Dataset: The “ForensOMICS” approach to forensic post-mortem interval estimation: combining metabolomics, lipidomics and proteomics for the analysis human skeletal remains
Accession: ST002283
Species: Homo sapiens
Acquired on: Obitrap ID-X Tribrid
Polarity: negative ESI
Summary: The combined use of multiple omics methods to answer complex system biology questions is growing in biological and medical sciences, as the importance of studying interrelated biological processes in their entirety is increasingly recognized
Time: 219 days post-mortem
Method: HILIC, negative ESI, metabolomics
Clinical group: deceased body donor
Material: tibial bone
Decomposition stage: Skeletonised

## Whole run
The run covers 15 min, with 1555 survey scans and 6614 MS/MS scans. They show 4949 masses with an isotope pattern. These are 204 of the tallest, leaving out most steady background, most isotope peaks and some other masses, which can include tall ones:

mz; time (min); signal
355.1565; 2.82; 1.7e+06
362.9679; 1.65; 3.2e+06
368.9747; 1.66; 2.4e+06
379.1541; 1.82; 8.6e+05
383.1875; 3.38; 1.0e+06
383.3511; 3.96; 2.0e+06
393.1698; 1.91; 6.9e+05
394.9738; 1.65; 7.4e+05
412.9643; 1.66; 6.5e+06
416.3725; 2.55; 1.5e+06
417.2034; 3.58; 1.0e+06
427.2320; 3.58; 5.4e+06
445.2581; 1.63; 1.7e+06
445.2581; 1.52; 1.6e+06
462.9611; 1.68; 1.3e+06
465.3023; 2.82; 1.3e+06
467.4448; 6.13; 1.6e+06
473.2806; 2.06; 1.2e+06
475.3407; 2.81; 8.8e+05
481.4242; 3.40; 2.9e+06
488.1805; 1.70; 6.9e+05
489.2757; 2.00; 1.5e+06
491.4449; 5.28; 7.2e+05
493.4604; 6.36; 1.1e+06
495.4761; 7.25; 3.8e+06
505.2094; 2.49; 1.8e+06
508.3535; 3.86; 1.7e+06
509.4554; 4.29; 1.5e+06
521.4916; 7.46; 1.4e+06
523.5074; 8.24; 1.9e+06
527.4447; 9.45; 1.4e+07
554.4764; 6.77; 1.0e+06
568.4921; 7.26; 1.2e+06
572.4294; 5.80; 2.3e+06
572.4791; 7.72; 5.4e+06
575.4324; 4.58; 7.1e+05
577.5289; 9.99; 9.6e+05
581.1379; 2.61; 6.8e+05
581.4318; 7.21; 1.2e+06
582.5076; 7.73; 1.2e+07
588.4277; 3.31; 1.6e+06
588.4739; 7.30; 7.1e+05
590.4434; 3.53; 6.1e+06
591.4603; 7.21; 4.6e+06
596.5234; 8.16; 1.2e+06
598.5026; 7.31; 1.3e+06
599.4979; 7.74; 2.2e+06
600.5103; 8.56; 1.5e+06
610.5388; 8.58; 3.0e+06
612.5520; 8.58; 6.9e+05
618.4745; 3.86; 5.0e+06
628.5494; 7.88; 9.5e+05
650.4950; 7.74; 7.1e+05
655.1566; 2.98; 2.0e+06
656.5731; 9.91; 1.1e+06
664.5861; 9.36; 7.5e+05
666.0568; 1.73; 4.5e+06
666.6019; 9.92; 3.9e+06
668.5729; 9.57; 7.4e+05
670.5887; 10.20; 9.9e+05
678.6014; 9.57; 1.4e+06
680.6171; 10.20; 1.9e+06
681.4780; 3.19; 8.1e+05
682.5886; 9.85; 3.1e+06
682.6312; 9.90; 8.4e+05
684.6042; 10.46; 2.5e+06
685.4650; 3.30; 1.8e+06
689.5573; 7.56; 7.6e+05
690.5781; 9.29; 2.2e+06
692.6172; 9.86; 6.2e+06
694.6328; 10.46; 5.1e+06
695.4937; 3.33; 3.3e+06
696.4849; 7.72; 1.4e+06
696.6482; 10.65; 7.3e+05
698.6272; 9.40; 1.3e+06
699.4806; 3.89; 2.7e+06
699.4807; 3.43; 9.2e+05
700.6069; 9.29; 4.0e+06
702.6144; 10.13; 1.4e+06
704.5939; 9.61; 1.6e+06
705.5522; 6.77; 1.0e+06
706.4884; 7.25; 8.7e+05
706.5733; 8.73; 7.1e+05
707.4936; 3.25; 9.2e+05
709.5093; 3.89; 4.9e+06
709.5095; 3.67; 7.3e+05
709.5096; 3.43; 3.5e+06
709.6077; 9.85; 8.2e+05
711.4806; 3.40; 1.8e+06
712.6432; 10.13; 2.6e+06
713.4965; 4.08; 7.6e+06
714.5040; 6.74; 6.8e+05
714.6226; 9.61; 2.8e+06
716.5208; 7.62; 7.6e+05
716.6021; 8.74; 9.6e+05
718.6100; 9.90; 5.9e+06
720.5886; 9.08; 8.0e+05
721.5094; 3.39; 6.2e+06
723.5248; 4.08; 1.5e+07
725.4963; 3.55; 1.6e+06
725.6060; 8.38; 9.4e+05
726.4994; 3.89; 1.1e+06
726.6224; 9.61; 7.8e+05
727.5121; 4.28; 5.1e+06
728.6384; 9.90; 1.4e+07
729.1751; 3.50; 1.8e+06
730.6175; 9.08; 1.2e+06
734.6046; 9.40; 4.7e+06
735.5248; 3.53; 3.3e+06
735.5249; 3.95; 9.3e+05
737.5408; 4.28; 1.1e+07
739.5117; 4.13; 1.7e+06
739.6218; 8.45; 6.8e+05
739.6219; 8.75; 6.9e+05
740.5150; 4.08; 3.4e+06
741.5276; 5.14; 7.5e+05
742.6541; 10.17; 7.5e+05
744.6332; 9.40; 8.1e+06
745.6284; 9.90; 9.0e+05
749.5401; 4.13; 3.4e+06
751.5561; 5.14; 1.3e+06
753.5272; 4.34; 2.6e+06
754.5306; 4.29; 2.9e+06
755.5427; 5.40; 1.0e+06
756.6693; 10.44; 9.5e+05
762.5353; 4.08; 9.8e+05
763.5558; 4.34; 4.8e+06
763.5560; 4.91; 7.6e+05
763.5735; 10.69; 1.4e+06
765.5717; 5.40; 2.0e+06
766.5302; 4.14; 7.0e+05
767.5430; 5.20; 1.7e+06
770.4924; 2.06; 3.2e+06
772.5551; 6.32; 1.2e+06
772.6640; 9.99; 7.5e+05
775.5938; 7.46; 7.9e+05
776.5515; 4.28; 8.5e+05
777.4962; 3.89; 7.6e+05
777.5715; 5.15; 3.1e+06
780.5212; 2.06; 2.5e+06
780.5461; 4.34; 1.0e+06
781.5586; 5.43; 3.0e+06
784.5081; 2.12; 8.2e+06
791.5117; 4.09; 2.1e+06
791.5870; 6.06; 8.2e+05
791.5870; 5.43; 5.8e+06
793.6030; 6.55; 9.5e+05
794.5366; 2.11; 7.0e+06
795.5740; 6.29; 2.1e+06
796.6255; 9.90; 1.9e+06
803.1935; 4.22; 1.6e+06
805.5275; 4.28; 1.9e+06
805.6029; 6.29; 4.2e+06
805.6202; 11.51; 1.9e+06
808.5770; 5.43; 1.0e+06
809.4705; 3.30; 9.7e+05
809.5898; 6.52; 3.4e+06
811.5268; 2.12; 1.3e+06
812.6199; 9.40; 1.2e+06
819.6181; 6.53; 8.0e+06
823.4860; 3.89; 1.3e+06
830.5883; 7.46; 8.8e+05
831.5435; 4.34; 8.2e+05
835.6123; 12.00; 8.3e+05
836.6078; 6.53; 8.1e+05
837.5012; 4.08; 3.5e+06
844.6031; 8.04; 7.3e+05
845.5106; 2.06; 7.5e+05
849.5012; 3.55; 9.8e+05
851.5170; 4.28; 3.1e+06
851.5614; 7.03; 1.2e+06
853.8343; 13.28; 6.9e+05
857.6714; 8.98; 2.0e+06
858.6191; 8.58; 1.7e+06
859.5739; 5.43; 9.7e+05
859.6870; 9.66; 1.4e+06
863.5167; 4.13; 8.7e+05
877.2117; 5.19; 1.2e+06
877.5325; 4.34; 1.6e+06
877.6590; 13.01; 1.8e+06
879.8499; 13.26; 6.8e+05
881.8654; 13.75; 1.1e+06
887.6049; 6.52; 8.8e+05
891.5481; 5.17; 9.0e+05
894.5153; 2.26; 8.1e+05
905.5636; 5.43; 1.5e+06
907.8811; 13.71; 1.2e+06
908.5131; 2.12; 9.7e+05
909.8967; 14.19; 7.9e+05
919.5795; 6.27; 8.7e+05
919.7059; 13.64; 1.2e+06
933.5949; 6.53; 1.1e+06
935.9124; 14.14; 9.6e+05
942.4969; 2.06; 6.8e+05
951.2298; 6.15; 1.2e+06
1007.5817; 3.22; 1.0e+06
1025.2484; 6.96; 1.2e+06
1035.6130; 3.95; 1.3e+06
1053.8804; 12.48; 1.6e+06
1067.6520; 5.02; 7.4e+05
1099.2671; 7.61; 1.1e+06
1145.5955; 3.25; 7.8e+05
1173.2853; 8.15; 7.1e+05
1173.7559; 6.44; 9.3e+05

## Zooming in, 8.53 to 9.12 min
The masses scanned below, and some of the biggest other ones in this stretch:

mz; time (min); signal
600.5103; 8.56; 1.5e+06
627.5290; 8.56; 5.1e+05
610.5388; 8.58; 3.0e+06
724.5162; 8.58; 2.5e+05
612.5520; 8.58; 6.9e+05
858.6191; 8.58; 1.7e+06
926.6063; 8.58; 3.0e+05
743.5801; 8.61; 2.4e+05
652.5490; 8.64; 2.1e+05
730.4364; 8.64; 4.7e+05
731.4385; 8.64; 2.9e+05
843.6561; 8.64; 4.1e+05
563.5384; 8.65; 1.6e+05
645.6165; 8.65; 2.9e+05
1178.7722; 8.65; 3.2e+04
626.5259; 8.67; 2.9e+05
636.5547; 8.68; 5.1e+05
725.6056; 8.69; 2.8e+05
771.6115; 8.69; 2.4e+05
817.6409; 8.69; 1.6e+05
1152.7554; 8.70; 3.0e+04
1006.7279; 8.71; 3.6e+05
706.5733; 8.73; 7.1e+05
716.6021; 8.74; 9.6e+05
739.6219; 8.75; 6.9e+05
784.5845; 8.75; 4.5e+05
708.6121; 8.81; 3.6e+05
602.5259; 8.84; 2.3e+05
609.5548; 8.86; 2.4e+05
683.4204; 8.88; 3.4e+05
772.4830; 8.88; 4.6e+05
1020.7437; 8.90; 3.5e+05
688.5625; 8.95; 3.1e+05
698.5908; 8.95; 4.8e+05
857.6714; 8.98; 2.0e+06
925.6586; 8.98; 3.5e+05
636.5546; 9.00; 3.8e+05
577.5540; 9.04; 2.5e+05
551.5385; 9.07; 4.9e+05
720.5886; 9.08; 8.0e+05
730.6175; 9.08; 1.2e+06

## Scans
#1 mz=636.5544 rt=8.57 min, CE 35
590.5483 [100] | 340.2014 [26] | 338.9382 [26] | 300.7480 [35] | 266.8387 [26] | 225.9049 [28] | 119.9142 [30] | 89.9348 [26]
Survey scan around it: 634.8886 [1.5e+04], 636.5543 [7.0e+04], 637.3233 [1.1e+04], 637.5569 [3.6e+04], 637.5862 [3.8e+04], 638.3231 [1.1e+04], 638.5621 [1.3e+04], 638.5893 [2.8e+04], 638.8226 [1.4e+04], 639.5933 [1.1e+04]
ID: Best ion formula, uncertain: C39H74NO5-. Much of the strong signal is not assigned to this ion.

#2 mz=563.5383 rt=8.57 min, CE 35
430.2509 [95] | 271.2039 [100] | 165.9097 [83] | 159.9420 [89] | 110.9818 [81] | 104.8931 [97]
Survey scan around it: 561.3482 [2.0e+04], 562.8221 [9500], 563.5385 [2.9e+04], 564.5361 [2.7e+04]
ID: Likely inorganic or metal-containing ion.

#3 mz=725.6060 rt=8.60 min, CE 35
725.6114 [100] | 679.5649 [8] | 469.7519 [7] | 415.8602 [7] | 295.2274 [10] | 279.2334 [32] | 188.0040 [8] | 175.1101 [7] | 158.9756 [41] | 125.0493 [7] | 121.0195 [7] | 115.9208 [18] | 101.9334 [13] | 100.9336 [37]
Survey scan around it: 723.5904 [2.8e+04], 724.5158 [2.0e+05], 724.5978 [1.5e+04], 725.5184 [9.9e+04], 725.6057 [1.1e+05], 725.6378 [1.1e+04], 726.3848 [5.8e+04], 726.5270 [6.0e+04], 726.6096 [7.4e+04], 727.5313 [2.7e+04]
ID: Best ion formula, uncertain: C47H81O5-. This scan alone may not settle the call.

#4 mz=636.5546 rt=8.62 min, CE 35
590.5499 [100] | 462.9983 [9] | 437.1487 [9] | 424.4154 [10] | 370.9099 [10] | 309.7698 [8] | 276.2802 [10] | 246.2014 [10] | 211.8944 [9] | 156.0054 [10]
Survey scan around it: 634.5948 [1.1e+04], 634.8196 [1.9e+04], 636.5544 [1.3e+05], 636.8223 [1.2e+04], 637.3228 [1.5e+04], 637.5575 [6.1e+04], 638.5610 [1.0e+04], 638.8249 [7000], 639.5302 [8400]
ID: Best ion formula, uncertain: C39H74NO5-.
Peak formulas, by exact mass: 590.5499 C38H72NO3-; 424.4154 C27H54NO2-

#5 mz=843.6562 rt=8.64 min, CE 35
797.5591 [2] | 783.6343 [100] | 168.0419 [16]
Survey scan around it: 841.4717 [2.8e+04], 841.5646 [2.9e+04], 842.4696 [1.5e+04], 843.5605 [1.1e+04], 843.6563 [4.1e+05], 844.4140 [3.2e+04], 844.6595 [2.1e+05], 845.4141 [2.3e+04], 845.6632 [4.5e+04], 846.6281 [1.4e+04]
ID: SM 41:2;O2, C46H91N2O6P, [M+HCOO]-; sphingomyelin by its class-specific fragments.
Peak formulas, by exact mass: 783.6343 C45H88N2O6P-; 168.0419 C4H11NO4P-

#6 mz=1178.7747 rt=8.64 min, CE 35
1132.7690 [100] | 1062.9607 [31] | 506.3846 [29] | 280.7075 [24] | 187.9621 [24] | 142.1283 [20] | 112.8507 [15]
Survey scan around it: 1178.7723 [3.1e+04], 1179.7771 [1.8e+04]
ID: Best ion formula, uncertain: C58H104N11O14-.
Peak formulas, by exact mass: 1132.7690 C57H102N11O12-

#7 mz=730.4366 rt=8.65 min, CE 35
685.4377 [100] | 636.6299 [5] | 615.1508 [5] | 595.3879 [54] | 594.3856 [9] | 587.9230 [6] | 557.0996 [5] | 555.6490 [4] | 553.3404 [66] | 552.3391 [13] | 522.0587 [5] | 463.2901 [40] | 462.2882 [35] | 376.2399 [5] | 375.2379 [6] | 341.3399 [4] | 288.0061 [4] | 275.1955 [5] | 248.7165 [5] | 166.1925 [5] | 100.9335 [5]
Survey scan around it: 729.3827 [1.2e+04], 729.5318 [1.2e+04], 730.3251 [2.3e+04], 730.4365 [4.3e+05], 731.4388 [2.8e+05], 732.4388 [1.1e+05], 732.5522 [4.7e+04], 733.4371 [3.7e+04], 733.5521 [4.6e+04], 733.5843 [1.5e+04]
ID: Ranked ion formulas (unconfirmed): C37H64NO13- 0.37.

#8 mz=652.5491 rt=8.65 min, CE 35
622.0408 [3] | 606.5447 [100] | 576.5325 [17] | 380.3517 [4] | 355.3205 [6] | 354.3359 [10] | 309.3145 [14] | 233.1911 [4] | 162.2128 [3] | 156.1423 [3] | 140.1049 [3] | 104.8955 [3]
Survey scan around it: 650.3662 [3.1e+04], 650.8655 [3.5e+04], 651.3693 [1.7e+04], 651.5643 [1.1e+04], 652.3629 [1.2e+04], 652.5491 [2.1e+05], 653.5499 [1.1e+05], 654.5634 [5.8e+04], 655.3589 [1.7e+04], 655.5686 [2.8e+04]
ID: Ion formula C39H74NO6-; adduct and structure open.
Peak formulas, by exact mass: 606.5447 C38H72NO4-; 576.5325 C37H70NO3-; 380.3517 C24H46NO2-; 355.3205 C22H43O3-; 354.3359 C22H44NO2-; 309.3145 C21H41O-

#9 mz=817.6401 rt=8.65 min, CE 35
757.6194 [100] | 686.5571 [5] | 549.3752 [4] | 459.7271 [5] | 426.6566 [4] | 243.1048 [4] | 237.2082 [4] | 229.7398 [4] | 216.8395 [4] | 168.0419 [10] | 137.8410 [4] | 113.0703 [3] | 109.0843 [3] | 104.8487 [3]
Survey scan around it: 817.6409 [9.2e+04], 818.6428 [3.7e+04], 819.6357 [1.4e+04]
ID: Lipid: SM 39:1;O2 (C44H89N2O6P, [M+HCOO]-).
Peak formulas, by exact mass: 757.6194 C43H86N2O6P-; 168.0419 C4H11NO4P-

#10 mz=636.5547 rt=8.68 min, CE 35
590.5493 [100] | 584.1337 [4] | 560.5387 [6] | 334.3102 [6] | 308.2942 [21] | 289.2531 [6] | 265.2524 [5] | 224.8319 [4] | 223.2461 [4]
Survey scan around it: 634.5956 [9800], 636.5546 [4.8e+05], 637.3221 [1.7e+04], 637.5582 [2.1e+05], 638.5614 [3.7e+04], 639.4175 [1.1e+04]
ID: Ion formula C39H74NO5-; adduct and structure open. Likely class: Sphingolipids.
Peak formulas, by exact mass: 590.5493 C38H72NO3-; 560.5387 C37H70NO2-; 334.3102 C22H40NO-; 308.2942 C20H38NO-; 289.2531 C20H33O-; 265.2524 C18H33O-

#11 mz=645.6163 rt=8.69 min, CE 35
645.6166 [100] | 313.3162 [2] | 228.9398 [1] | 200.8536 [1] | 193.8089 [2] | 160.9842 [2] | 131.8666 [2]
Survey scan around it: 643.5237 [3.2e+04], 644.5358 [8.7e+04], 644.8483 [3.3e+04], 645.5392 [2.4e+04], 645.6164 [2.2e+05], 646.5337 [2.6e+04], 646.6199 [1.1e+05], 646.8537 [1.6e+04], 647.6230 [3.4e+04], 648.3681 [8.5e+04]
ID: Likely inorganic or metal-containing ion.

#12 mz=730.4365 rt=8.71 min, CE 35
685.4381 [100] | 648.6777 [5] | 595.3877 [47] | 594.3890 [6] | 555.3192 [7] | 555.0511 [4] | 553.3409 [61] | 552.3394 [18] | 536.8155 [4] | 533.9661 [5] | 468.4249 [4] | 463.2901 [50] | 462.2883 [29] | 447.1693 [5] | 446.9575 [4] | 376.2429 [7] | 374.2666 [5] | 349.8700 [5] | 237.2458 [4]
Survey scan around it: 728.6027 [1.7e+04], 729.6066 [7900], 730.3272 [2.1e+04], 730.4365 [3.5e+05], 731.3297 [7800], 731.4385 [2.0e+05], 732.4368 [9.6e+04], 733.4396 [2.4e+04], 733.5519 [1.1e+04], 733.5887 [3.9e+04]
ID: Ranked ion formulas (unconfirmed): C37H64NO13- 0.20.

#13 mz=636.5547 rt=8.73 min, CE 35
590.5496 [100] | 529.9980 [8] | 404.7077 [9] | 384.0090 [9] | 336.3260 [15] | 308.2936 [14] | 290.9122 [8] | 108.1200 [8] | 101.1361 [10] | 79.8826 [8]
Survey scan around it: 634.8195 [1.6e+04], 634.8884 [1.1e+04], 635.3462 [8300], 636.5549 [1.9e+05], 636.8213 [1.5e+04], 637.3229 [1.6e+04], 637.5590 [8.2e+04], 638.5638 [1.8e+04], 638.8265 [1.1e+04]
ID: Ion formula C39H74NO5-; adduct and structure open. This scan alone may not settle the call.
Peak formulas, by exact mass: 590.5496 C38H72NO3-; 336.3260 C22H42NO-; 308.2936 C20H38NO-

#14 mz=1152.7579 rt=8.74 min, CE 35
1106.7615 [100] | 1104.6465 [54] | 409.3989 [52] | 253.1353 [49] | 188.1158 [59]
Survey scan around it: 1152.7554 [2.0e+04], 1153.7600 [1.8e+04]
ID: Ion formula C59H110NO20-; adduct and structure open. This scan alone may not settle the call. Much of the strong signal is not assigned to this ion.

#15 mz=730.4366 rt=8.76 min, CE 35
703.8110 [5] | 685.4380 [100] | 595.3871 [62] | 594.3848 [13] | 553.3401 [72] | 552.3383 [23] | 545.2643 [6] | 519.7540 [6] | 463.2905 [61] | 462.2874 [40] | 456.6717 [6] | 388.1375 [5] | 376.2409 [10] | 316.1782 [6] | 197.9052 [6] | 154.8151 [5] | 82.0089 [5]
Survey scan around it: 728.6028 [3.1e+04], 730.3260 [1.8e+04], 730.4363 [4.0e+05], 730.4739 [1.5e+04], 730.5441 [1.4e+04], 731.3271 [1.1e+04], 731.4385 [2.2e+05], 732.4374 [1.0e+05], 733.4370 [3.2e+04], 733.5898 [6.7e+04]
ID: Ranked ion formulas (unconfirmed): C37H64NO13- 0.48.

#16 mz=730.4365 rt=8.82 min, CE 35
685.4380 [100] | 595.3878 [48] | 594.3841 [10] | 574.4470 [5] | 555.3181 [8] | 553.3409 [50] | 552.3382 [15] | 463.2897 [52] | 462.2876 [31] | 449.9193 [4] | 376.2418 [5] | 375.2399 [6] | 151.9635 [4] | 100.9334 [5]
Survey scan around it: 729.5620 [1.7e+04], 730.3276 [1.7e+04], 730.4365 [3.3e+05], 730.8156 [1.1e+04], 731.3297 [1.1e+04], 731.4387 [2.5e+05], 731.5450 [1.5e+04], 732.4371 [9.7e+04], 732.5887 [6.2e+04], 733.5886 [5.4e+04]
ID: Ranked ion formulas (unconfirmed): C37H64NO13- 0.21.

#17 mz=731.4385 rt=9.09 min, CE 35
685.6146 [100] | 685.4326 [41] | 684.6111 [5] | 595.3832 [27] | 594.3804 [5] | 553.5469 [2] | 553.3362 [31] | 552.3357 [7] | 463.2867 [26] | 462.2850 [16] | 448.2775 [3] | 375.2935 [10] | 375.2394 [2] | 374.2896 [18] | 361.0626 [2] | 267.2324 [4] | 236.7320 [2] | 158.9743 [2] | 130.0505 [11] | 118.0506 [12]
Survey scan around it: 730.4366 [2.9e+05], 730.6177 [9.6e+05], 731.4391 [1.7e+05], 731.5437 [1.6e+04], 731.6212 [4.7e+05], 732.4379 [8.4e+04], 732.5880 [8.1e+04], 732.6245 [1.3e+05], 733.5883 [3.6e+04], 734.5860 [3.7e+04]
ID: Neutral losses: CH2O2 to 685.4326. The spectrum may be mixed.

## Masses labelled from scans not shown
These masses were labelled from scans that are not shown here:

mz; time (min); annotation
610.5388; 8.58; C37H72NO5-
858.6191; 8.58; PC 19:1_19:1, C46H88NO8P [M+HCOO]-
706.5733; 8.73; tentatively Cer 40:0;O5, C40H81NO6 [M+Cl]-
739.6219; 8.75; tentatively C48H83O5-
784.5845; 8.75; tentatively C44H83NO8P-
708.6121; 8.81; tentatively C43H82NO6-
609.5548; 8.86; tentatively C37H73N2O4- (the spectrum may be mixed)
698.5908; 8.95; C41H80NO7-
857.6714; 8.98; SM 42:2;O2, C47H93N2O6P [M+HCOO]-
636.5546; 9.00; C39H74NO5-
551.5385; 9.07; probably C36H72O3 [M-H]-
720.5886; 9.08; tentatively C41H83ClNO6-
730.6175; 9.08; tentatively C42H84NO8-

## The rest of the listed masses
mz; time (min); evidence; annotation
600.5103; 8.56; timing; probably [M+Cl]- of the molecule that gives 610.5388 (C36H71NO3)
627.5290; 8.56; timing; probably [M+NO3]- of the molecule that gives 610.5388 (C36H71NO3)
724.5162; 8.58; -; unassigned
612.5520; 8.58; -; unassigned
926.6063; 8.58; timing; probably [M+HCOO+HCOONa]- of the molecule that gives 858.6191 (PC 19:1_19:1)
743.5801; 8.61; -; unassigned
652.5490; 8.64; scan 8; C39H74NO6-
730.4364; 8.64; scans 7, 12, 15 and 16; unassigned
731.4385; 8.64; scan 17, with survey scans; probably an isotope peak of 730.4364
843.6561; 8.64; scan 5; SM 41:2;O2, C46H91N2O6P [M+HCOO]-
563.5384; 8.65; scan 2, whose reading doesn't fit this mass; unassigned
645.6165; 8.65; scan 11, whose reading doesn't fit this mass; unassigned
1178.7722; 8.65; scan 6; tentatively C58H104N11O14-
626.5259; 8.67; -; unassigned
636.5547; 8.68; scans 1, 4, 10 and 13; tentatively C39H74NO5- (the spectrum may be mixed)
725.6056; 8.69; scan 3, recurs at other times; tentatively C47H81O5- (perhaps background, or a peak's tail)
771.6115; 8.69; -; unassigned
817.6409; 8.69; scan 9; SM 39:1;O2, C44H89N2O6P [M+HCOO]-
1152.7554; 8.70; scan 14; probably C59H110NO20- (the spectrum may be mixed)
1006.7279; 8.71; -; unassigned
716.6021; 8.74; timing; probably [M+HCOO]- of the molecule that gives 706.5733 (tentatively Cer 40:0;O5)
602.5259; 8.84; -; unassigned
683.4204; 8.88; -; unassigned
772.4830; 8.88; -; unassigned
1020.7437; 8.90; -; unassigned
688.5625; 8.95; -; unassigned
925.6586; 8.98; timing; probably [M+HCOO+HCOONa]- of the molecule that gives 857.6714 (SM 42:2;O2)
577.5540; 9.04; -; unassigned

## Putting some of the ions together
- At 8.58 min, 3 masses probably come from one molecule, C36H71NO3: 610.5388 [M+HCOO]-, 600.5103 [M+Cl]- and 627.5290 [M+NO3]-.
- At 8.58 min, 2 masses probably come from one molecule, PC 19:1_19:1 (C46H88NO8P): 858.6191 [M+HCOO]- and 926.6063 [M+HCOO+HCOONa]-.
- At 8.73 min, 2 masses probably come from one molecule, tentatively Cer 40:0;O5 (C40H81NO6): 706.5733 [M+Cl]- and 716.6021 [M+HCOO]-.
- At 8.98 min, 2 masses probably come from one molecule, SM 42:2;O2 (C47H93N2O6P): 857.6714 [M+HCOO]- and 925.6586 [M+HCOO+HCOONa]-.